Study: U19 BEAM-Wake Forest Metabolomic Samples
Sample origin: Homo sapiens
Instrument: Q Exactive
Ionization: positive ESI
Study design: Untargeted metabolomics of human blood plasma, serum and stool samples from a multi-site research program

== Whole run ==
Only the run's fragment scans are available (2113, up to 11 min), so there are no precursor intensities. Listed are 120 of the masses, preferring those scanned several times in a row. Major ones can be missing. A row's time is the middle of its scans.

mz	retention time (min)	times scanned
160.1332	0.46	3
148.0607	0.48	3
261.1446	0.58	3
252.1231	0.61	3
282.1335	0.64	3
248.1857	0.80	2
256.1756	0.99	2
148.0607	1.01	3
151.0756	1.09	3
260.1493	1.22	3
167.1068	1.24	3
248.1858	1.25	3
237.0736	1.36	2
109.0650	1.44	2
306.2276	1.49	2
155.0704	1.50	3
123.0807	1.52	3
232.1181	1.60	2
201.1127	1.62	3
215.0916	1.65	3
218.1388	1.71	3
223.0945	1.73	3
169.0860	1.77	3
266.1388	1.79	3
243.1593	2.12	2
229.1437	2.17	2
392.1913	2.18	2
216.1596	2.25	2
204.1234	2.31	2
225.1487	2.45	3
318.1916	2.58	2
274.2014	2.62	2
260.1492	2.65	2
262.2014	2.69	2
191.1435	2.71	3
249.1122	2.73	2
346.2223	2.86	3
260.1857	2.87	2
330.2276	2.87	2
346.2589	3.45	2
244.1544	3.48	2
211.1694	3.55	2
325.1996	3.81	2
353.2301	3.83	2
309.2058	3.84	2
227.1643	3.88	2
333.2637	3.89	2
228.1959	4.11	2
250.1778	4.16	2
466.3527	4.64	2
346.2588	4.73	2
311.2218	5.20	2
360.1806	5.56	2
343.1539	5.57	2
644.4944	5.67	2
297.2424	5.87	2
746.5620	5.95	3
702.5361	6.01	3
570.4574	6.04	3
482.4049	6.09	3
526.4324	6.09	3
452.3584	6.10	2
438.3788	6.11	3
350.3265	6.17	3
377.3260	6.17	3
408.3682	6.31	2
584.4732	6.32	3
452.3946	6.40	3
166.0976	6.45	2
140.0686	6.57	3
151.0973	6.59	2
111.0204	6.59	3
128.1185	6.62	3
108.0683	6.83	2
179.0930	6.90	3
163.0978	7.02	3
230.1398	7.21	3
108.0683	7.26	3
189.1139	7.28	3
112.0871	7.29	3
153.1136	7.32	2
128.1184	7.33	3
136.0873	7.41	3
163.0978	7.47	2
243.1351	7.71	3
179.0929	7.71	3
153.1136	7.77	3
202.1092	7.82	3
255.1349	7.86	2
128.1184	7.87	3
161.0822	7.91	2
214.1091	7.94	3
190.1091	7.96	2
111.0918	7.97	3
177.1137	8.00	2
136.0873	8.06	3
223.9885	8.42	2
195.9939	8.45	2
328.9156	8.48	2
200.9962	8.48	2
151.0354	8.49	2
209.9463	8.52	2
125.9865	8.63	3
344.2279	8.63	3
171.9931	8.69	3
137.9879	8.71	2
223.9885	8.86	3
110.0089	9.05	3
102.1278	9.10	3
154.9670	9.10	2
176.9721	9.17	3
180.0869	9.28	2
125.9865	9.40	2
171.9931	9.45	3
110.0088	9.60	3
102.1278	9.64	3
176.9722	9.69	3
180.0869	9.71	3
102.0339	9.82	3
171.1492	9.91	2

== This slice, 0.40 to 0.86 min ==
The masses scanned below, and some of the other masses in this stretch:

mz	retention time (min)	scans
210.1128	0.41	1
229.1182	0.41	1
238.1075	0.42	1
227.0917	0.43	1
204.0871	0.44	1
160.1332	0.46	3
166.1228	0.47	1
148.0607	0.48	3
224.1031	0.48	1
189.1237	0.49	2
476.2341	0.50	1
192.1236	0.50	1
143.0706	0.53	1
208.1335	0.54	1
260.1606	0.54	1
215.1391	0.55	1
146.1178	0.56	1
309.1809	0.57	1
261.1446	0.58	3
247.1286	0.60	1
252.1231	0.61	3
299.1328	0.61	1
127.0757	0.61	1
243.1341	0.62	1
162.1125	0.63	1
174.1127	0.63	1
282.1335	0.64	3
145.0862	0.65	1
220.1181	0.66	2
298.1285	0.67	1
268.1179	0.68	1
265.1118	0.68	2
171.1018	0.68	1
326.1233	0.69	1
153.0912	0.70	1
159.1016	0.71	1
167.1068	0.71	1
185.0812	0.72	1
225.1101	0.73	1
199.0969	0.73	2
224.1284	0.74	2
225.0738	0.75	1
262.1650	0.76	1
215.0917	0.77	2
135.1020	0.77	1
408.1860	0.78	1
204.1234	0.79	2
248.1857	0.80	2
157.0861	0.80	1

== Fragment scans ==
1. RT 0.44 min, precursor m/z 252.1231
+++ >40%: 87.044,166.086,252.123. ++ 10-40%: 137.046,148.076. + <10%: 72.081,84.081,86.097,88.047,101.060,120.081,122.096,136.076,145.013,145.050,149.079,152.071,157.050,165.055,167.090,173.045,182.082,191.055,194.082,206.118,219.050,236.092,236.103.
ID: The ion is C13H18NO4+.
Peak assignments: 84.081: C5H10N+ | 87.044: C4H7O2+ | 120.081: C8H10N+ | 148.076: C9H10NO+ | 166.086: C9H12NO2+ | 194.082: C10H12NO3+ | 252.123: C13H18NO4+ precursor

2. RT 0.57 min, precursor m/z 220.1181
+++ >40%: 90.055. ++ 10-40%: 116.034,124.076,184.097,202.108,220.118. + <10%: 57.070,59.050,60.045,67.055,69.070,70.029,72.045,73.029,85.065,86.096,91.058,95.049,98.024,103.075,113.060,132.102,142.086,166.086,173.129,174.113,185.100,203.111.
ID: C9H17NO5, seen as [M+H]+. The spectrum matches pantothenic acid, CC(C)(CO)C(O)C(=O)NCCC(=O)O (MSI level 2). Belongs to Organooxygen compounds.
Peak assignments: 57.070: C4H9+ | 59.050: C3H7O+ | 67.055: C5H7+ | 69.070: C5H9+ | 70.029: C3H4NO+ | 72.045: C3H6NO+ | 73.029: C3H5O2+ | 85.065: C5H9O+ | 86.096: C5H12N+ | 90.055: C3H8NO2+ | 95.049: C6H7O+ | 98.024: C4H4NO2+ | 103.075: C5H11O2+ (piece *C(O)C(C)(C)CO) | 113.060: C6H9O2+ | 116.034: C4H6NO3+ (piece *C(=O)NCCC(=O)O) | 124.076: C7H10NO+ | 142.086: C7H12NO2+ | 166.086: C9H12NO2+ | 174.113: C8H16NO3+ | 184.097: C9H14NO3+ | 202.108: C9H16NO4+ | 220.118: C9H18NO5+ precursor

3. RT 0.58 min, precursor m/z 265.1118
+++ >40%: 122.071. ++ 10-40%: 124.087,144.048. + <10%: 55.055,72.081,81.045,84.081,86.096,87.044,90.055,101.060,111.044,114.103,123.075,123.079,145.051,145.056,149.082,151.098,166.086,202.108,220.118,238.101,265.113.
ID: The ion is C12H17N4OS+. Likely class: Diazines.
Peak assignments: 81.045: C4H5N2+ | 122.071: C6H8N3+ | 124.087: C6H10N3+ | 144.048: C6H10NOS+ | 265.113: C12H17N4OS+ precursor

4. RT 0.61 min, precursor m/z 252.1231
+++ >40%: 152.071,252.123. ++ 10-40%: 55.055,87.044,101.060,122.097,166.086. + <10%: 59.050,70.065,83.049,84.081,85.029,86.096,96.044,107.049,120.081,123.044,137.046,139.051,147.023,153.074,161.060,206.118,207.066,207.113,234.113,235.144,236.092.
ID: The ion is C13H18NO4+.
Peak assignments: 55.055: C4H7+ | 59.050: C3H7O+ | 70.065: C4H8N+ | 83.049: C5H7O+ | 85.029: C4H5O2+ | 87.044: C4H7O2+ | 96.044: C5H6NO+ | 101.060: C5H9O2+ | 107.049: C7H7O+ | 120.081: C8H10N+ | 122.097: C8H12N+ | 152.071: C8H10NO2+ | 166.086: C9H12NO2+ | 206.118: C12H16NO2+ | 207.066: C11H11O4+ | 234.113: C13H16NO3+ | 252.123: C13H18NO4+ precursor

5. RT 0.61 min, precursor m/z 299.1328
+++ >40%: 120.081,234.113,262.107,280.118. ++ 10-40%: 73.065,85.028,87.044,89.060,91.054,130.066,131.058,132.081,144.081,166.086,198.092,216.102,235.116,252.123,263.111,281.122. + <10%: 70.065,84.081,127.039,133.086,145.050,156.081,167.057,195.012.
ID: Small ions: 156.081 C11H10N+, 145.050 C6H9O4+, 144.081 C10H10N+, 132.081 C9H10N+, 130.066 C9H8N+, 127.039 C6H7O3+, 120.081 C8H10N+, 91.054 C7H7+, 89.060 C4H9O2+, 87.044 C4H7O2+, 85.028 C4H5O2+, 84.081 C5H10N+, 73.065 C4H9O+, 70.065 C4H8N+. Often a marker: 120.081 (phenylalanine immonium), 89.060 (polyethylene glycol unit); isomers are possible. No confident formula. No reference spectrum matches.

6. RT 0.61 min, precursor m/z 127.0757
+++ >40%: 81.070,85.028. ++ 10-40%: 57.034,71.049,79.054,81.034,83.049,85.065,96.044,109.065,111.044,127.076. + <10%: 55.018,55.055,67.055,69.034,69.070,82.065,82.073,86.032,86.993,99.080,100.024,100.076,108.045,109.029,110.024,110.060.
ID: The ion is C7H11O2+.
Peak assignments: 55.055: C4H7+ | 57.034: C3H5O+ | 67.055: C5H7+ | 71.049: C4H7O+ | 79.054: C6H7+ | 81.034: C5H5O+ | 81.070: C6H9+ | 83.049: C5H7O+ | 85.028: C4H5O2+ | 85.065: C5H9O+ | 109.065: C7H9O+ | 111.044: C6H7O2+ | 127.076: C7H11O2+ precursor

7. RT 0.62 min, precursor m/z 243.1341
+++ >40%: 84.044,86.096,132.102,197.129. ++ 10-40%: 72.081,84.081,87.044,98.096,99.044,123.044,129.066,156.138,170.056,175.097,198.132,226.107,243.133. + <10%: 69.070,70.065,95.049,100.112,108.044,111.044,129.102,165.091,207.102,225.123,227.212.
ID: The ion is C11H19N2O4+.
Peak assignments: 69.070: C5H9+ | 70.065: C4H8N+ | 72.081: C4H10N+ | 84.044: C4H6NO+ | 84.081: C5H10N+ | 86.096: C5H12N+ | 87.044: C4H7O2+ | 95.049: C6H7O+ | 98.096: C6H12N+ | 99.044: C5H7O2+ | 100.112: C6H14N+ | 108.044: C6H6NO+ | 111.044: C6H7O2+ | 123.044: C7H7O2+ | 129.066: C5H9N2O2+ | 129.102: C6H13N2O+ | 132.102: C6H14NO2+ | 156.138: C9H18NO+ | 165.091: C10H13O2+ | 175.097: C8H15O4+ | 197.129: C10H17N2O2+ | 225.123: C11H17N2O3+ | 226.107: C11H16NO4+ | 243.133: C11H19N2O4+ precursor

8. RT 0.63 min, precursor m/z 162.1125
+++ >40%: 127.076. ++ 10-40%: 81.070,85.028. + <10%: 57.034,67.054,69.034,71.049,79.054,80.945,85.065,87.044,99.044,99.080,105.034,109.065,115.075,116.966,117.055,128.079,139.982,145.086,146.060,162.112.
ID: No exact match. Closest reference: gamma-Octanolactone, CCCCC1CCC(=O)O1 ([M+NH4]+ 160.1332), shifted by +1.9793 (+O -CH2). Ion C7H16NO3+, neutral C7H12O3. Treat the relationship as a lead only.
Peak assignments: 57.034: C3H5O+ | 67.054: C5H7+ | 69.034: C4H5O+ | 71.049: C4H7O+ | 79.054: C6H7+ | 81.070: C6H9+ | 85.028: C4H5O2+ | 85.065: C5H9O+ | 87.044: C4H7O2+ | 99.080: C6H11O+ | 109.065: C7H9O+ | 127.076: C7H11O2+ | 145.086: C7H13O3+ | 162.112: C7H16NO3+ precursor

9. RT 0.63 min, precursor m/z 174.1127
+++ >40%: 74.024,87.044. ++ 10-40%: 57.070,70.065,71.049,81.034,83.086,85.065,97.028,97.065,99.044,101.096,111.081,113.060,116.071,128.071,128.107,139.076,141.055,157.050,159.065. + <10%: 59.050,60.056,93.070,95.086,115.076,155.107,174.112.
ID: Likely formula C8H15NO3 ([M+H]+, ion C8H16NO3+). Likely class: Carboxylic acids and derivatives.
Structure candidates for C8H15NO3 [M+H]+, most likely first: 2-amino-4-oxooctanoic acid, CCCCC(=O)CC(N)C(=O)O 0.13 | CC(C)CC(=O)CC(N)C(=O)O (in silico) 0.05 | other 0.82
Peak assignments: 57.070: C4H9+ | 59.050: C3H7O+ | 70.065: C4H8N+ | 71.049: C4H7O+ | 74.024: C2H4NO2+ | 81.034: C5H5O+ | 83.086: C6H11+ | 85.065: C5H9O+ | 87.044: C4H7O2+ | 93.070: C7H9+ | 95.086: C7H11+ | 97.028: C5H5O2+ | 97.065: C6H9O+ | 99.044: C5H7O2+ | 101.096: C6H13O+ | 111.081: C7H11O+ | 113.060: C6H9O2+ | 115.076: C6H11O2+ | 116.071: C5H10NO2+ | 128.071: C6H10NO2+ | 128.107: C7H14NO+ | 139.076: C8H11O2+ | 174.112: C8H16NO3+ precursor

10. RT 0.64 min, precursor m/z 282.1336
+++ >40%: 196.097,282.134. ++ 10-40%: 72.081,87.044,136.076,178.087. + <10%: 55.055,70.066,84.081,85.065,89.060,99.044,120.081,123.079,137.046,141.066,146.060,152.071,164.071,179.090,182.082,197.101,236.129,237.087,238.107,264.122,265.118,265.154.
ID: Tentatively Sanfetrinem, COC1CCCC2C1=C(C(=O)O)N1C(=O)C(C(C)O)C21 (C14H19NO5, [M+H]+).
Structure candidates for C14H19NO5 [M+H]+, most likely first: Sanfetrinem, COC1CCCC2C1=C(C(=O)O)N1C(=O)C(C(C)O)C21 0.58 | COC1CCC2C(=C(C(=O)O)N3C(=O)C(C(C)O)C23)C1 0.12 | COC12CCCCC1=C(C(=O)O)N1C(=O)C(C(C)O)C12 0.04 | other 0.26
Peak assignments: 72.081: C4H10N+ | 84.081: C5H10N+ | 85.065: C5H9O+ | 87.044: C4H7O2+ | 89.060: C4H9O2+ | 99.044: C5H7O2+ | 120.081: C8H10N+ | 136.076: C8H10NO+ | 146.060: C9H8NO+ | 152.071: C8H10NO2+ | 164.071: C9H10NO2+ | 178.087: C10H12NO2+ | 182.082: C9H12NO3+ | 196.097: C10H14NO3+ | 236.129: C13H18NO3+ | 238.107: C12H16NO4+ | 282.134: C14H20NO5+ precursor

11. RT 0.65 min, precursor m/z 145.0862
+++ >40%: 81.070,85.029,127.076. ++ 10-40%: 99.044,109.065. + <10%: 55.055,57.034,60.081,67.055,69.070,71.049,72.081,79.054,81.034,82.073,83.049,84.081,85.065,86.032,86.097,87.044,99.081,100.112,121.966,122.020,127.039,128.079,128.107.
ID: Appears at about the same time as scan 8, and together they fit one molecule, C7H12O3, as [M+NH4]+ there and [M+H]+ here. So this ion is probably C7H13O3+.
Structure candidates for C7H12O3 [M+H]+, most likely first: 3-(oxolan-2-yl)propanoic acid, O=C(O)CCC1CCCO1 0.06 | 5-(2-hydroxypropyl)oxolan-2-one, CC(O)CC1CCC(=O)O1 0.04 | other 0.90
Peak assignments: 67.055: C5H7+ | 71.049: C4H7O+ | 79.054: C6H7+ | 81.034: C5H5O+ | 81.070: C6H9+ | 85.029: C4H5O2+ | 85.065: C5H9O+ | 87.044: C4H7O2+ | 99.044: C5H7O2+ | 99.081: C6H11O+ | 109.065: C7H9O+ | 127.076: C7H11O2+

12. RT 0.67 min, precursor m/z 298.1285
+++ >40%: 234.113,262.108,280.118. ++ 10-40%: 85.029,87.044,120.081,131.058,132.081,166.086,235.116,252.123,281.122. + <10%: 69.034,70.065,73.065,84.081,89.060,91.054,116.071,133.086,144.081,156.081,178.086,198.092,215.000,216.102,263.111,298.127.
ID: Likely formula C14H19NO6 ([M+H]+, ion C14H20NO6+). Likely class: Carboxylic acids and derivatives.
Structure candidates for C14H19NO6 [M+H]+, most likely first: O=C(O)C(Cc1ccccc1)NCC1(O)OCC(O)C1O 0.24 | O=C(O)C(Cc1ccccc1)NCC(=O)C(O)C(O)CO 0.19 | other 0.57
Peak assignments: 69.034: C4H5O+ | 70.065: C4H8N+ | 73.065: C4H9O+ | 84.081: C5H10N+ | 85.029: C4H5O2+ | 87.044: C4H7O2+ | 89.060: C4H9O2+ | 91.054: C7H7+ | 116.071: C5H10NO2+ | 120.081: C8H10N+ | 132.081: C9H10N+ | 144.081: C10H10N+ | 156.081: C11H10N+ | 166.086: C9H12NO2+ | 178.086: C10H12NO2+ | 198.092: C13H12NO+ | 216.102: C13H14NO2+ | 234.113: C13H16NO3+ | 252.123: C13H18NO4+ | 262.108: C14H16NO4+ | 280.118: C14H18NO5+ | 298.127: C14H20NO6+ precursor

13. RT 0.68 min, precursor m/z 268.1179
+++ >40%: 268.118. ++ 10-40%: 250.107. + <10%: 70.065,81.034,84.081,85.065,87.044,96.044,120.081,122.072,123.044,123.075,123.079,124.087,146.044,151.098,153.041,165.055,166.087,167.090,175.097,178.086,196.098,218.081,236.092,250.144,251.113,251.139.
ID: Likely formula C13H17NO5 ([M+H]+, ion C13H18NO5+).
Structure candidates for C13H17NO5 [M+H]+, most likely first: COCCCN1CC23C=CC(O2)C(C(=O)O)C3C1=O 0.43 | O=C1CCCc2nc(C(O)C(O)C(O)CO)ccc21 0.04 | COC(=O)C1=CN(CCO)C(=O)C2C(CO)=CCC12 0.04 | other 0.49
Peak assignments: 70.065: C4H8N+ | 81.034: C5H5O+ | 84.081: C5H10N+ | 85.065: C5H9O+ | 87.044: C4H7O2+ | 96.044: C5H6NO+ | 120.081: C8H10N+ | 123.044: C7H7O2+ | 165.055: C9H9O3+ | 166.087: C9H12NO2+ | 175.097: C8H15O4+ | 178.086: C10H12NO2+ | 196.098: C10H14NO3+ | 218.081: C12H12NO3+ | 236.092: C12H14NO4+ | 250.107: C13H16NO4+ | 268.118: C13H18NO5+ precursor

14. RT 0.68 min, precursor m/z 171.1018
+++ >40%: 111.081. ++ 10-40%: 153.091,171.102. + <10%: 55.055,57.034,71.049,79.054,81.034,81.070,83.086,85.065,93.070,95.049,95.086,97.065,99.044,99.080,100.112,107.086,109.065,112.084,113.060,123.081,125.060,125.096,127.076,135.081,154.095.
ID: Level 3: related to the [M+H]+ ion of 6-[(2Z)-pent-2-en-1-yl]oxan-2-one, CCC=CCC1CCCC(=O)O1, with +O -CH2 (+1.9793 Da). Ion C9H15O3+, neutral C9H14O3. The scaffold is a hypothesis.
Peak assignments: 55.055: C4H7+ | 57.034: C3H5O+ | 71.049: C4H7O+ | 79.054: C6H7+ | 81.034: C5H5O+ | 81.070: C6H9+ | 83.086: C6H11+ | 85.065: C5H9O+ | 93.070: C7H9+ | 95.049: C6H7O+ | 95.086: C7H11+ | 97.065: C6H9O+ | 99.044: C5H7O2+ | 99.080: C6H11O+ | 107.086: C8H11+ | 109.065: C7H9O+ | 111.081: C7H11O+ | 113.060: C6H9O2+ | 123.081: C8H11O+ | 125.060: C7H9O2+ | 125.096: C8H13O+ | 127.076: C7H11O2+ | 135.081: C9H11O+ | 153.091: C9H13O2+ | 171.102: C9H15O3+ precursor

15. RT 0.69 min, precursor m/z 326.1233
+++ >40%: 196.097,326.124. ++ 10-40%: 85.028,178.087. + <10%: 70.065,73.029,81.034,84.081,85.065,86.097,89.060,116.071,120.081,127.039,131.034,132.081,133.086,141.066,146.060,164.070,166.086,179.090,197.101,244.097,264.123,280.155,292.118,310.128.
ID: Best ion formula, uncertain: C15H20NO7+.
Peak assignments: 70.065: C4H8N+ | 73.029: C3H5O2+ | 81.034: C5H5O+ | 84.081: C5H10N+ | 85.028: C4H5O2+ | 85.065: C5H9O+ | 86.097: C5H12N+ | 89.060: C4H9O2+ | 116.071: C5H10NO2+ | 120.081: C8H10N+ | 127.039: C6H7O3+ | 131.034: C5H7O4+ | 132.081: C9H10N+ | 133.086: C6H13O3+ | 146.060: C9H8NO+ | 164.070: C9H10NO2+ | 166.086: C9H12NO2+ | 178.087: C10H12NO2+ | 196.097: C10H14NO3+ | 244.097: C14H14NO3+ | 264.123: C14H18NO4+ | 326.124: C15H20NO7+ precursor

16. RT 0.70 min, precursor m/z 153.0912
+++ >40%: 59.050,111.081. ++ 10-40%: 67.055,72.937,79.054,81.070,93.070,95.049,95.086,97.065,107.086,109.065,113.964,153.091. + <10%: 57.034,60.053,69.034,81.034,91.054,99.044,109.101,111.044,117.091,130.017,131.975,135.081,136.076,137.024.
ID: Appears at about the same time as scan 14, and the two masses fit one molecule, C9H14O3, as [M+H]+ there and [M+H-H2O]+ here. That would make the ion C9H13O2+.
Peak assignments: 57.034: C3H5O+ | 59.050: C3H7O+ | 67.055: C5H7+ | 69.034: C4H5O+ | 79.054: C6H7+ | 81.034: C5H5O+ | 81.070: C6H9+ | 91.054: C7H7+ | 93.070: C7H9+ | 95.049: C6H7O+ | 95.086: C7H11+ | 97.065: C6H9O+ | 99.044: C5H7O2+ | 107.086: C8H11+ | 109.065: C7H9O+ | 109.101: C8H13+ | 111.044: C6H7O2+ | 111.081: C7H11O+ | 135.081: C9H11O+ | 153.091: C9H13O2+ precursor

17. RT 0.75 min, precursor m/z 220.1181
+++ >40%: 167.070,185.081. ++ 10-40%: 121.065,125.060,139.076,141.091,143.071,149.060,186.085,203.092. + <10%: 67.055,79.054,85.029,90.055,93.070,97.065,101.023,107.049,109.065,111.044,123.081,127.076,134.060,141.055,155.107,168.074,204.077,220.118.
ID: Likely formula C9H14O5 ([M+NH4]+, ion C9H18NO5+).
Structure candidates for C9H14O5 [M+NH4]+, most likely first: 3-hydroxy-4-(6-oxooxan-2-yl)butanoic acid, O=C(O)CC(O)CC1CCCC(=O)O1 0.04 | 4-oxononanedioic acid, O=C(O)CCCCC(=O)CCC(=O)O 0.04 | O=C(O)CCC1CCC(CC(=O)O)O1 (in silico) 0.03 | other 0.89
Peak assignments: 67.055: C5H7+ | 79.054: C6H7+ | 85.029: C4H5O2+ | 93.070: C7H9+ | 97.065: C6H9O+ | 101.023: C4H5O3+ | 107.049: C7H7O+ | 109.065: C7H9O+ | 111.044: C6H7O2+ | 121.065: C8H9O+ | 123.081: C8H11O+ | 125.060: C7H9O2+ | 139.076: C8H11O2+ | 141.055: C7H9O3+ | 141.091: C8H13O2+ | 143.071: C7H11O3+ | 149.060: C9H9O2+ | 167.070: C9H11O3+ | 185.081: C9H13O4+ | 203.092: C9H15O5+ | 220.118: C9H18NO5+ precursor

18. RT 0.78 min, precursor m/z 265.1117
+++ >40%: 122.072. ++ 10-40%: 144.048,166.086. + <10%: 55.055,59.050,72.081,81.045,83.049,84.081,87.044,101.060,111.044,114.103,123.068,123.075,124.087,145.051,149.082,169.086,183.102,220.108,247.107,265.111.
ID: The ion is C12H17N4OS+. Likely class: Diazines.
Peak assignments: 55.055: C4H7+ | 122.072: C6H8N3+ | 144.048: C6H10NOS+ | 265.111: C12H17N4OS+ precursor

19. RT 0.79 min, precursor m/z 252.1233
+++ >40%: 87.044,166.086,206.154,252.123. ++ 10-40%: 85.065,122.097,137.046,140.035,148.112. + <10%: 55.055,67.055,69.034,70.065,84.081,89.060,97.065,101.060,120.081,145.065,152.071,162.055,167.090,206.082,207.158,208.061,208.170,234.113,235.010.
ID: Likely formula C13H17NO4 ([M+H]+, ion C13H18NO4+).
Structure candidates for C13H17NO4 [M+H]+, most likely first: CC(O)C1C(=O)N2C(C(=O)O)=C3CCCCC3C12 0.33 | cladosporiumin E, CC(C)=C1NC(=O)C(=C(O)C=CCC(C)O)C1=O 0.04 | other 0.63
Peak assignments: 67.055: C5H7+ | 70.065: C4H8N+ | 84.081: C5H10N+ | 85.065: C5H9O+ | 87.044: C4H7O2+ | 97.065: C6H9O+ | 101.060: C5H9O2+ | 122.097: C8H12N+ | 140.035: C6H6NO3+ | 145.065: C10H9O+ | 148.112: C10H14N+ | 152.071: C8H10NO2+ | 162.055: C9H8NO2+ | 166.086: C9H12NO2+ | 206.082: C11H12NO3+ | 234.113: C13H16NO3+ | 252.123: C13H18NO4+ precursor

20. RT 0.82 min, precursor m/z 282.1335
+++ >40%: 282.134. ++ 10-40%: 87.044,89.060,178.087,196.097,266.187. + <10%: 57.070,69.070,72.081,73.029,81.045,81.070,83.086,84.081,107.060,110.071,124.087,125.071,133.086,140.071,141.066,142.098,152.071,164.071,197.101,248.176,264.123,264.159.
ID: Likely formula C14H19NO5 ([M+H]+, ion C14H20NO5+).
Structure candidates for C14H19NO5 [M+H]+, most likely first: Sanfetrinem, COC1CCCC2C1=C(C(=O)O)N1C(=O)C(C(C)O)C21 0.47 | COC1CCC2C(=C(C(=O)O)N3C(=O)C(C(C)O)C23)C1 0.10 | CC(O)C1C(=O)N2C(C(=O)O)=C(C(O)C3CC3)C(C)C12 0.04 | other 0.39
Peak assignments: 57.070: C4H9+ | 69.070: C5H9+ | 72.081: C4H10N+ | 73.029: C3H5O2+ | 81.070: C6H9+ | 83.086: C6H11+ | 84.081: C5H10N+ | 87.044: C4H7O2+ | 89.060: C4H9O2+ | 133.086: C6H13O3+ | 140.071: C7H10NO2+ | 152.071: C8H10NO2+ | 164.071: C9H10NO2+ | 178.087: C10H12NO2+ | 196.097: C10H14NO3+ | 264.123: C14H18NO4+ | 282.134: C14H20NO5+ precursor

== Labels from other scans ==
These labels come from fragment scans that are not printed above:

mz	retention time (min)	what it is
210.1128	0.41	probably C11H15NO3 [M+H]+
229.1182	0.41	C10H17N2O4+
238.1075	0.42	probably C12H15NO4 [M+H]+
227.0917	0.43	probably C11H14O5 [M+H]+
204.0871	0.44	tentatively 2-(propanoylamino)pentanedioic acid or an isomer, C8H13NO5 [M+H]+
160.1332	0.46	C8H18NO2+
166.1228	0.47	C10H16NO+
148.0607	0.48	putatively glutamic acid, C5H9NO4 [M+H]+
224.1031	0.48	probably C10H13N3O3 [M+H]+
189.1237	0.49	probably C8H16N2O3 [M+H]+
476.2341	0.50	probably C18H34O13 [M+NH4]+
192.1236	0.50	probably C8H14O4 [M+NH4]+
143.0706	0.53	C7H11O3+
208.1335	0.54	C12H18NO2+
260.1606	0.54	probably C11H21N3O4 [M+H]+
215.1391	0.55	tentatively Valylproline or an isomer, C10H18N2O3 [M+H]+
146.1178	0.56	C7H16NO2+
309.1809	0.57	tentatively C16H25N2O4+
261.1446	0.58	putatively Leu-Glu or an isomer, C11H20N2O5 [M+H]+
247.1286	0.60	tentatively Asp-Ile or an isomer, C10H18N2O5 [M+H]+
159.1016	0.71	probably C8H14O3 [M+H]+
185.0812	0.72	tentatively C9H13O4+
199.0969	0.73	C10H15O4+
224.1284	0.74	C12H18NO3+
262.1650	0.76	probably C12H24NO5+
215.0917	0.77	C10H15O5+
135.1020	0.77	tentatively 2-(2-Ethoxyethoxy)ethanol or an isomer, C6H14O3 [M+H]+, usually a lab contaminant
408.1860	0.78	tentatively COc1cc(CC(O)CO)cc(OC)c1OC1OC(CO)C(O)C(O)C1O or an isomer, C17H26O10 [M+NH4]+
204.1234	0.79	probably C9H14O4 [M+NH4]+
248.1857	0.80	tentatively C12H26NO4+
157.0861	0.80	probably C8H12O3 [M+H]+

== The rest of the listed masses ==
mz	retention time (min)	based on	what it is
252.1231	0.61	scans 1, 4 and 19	probably C13H17NO4 [M+H]+
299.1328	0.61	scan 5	unknown
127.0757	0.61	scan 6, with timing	probably [M+H-H2O]+ of the molecule that gives 145.0862 (C7H12O3)
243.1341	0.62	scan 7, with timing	probably [M+H-NH3]+ of the molecule that gives 260.1606 (C11H21N3O4)
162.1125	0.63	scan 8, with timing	probably [M+NH4]+ of the molecule that gives 145.0862 (C7H12O3)
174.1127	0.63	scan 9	probably C8H15NO3 [M+H]+
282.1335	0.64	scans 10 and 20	tentatively Sanfetrinem, C14H19NO5 [M+H]+
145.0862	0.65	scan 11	probably C7H12O3 [M+H]+
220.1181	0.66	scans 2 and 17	putatively pantothenic acid, C9H17NO5 [M+H]+
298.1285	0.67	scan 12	probably C14H19NO6 [M+H]+
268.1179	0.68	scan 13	probably C13H17NO5 [M+H]+
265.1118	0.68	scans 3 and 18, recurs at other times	C12H17N4OS+ (perhaps background, or a peak's tail)
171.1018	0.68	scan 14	probably C9H14O3 [M+H]+
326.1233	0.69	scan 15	tentatively C15H20NO7+
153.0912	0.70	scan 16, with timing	probably [M+H-H2O]+ of the molecule that gives 171.1018 (C9H14O3)
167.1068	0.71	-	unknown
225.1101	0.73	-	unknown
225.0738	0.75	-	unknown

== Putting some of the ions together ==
- At 0.54 min, 2 masses probably come from one molecule, C11H21N3O4: 260.1606 [M+H]+ and 243.1341 [M+H-NH3]+.
- At 0.65 min, 3 masses probably come from one molecule, C7H12O3: 145.0862 [M+H]+, 162.1125 [M+NH4]+ and 127.0757 [M+H-H2O]+.
- At 0.68 min, 2 masses probably come from one molecule, C9H14O3: 171.1018 [M+H]+ and 153.0912 [M+H-H2O]+.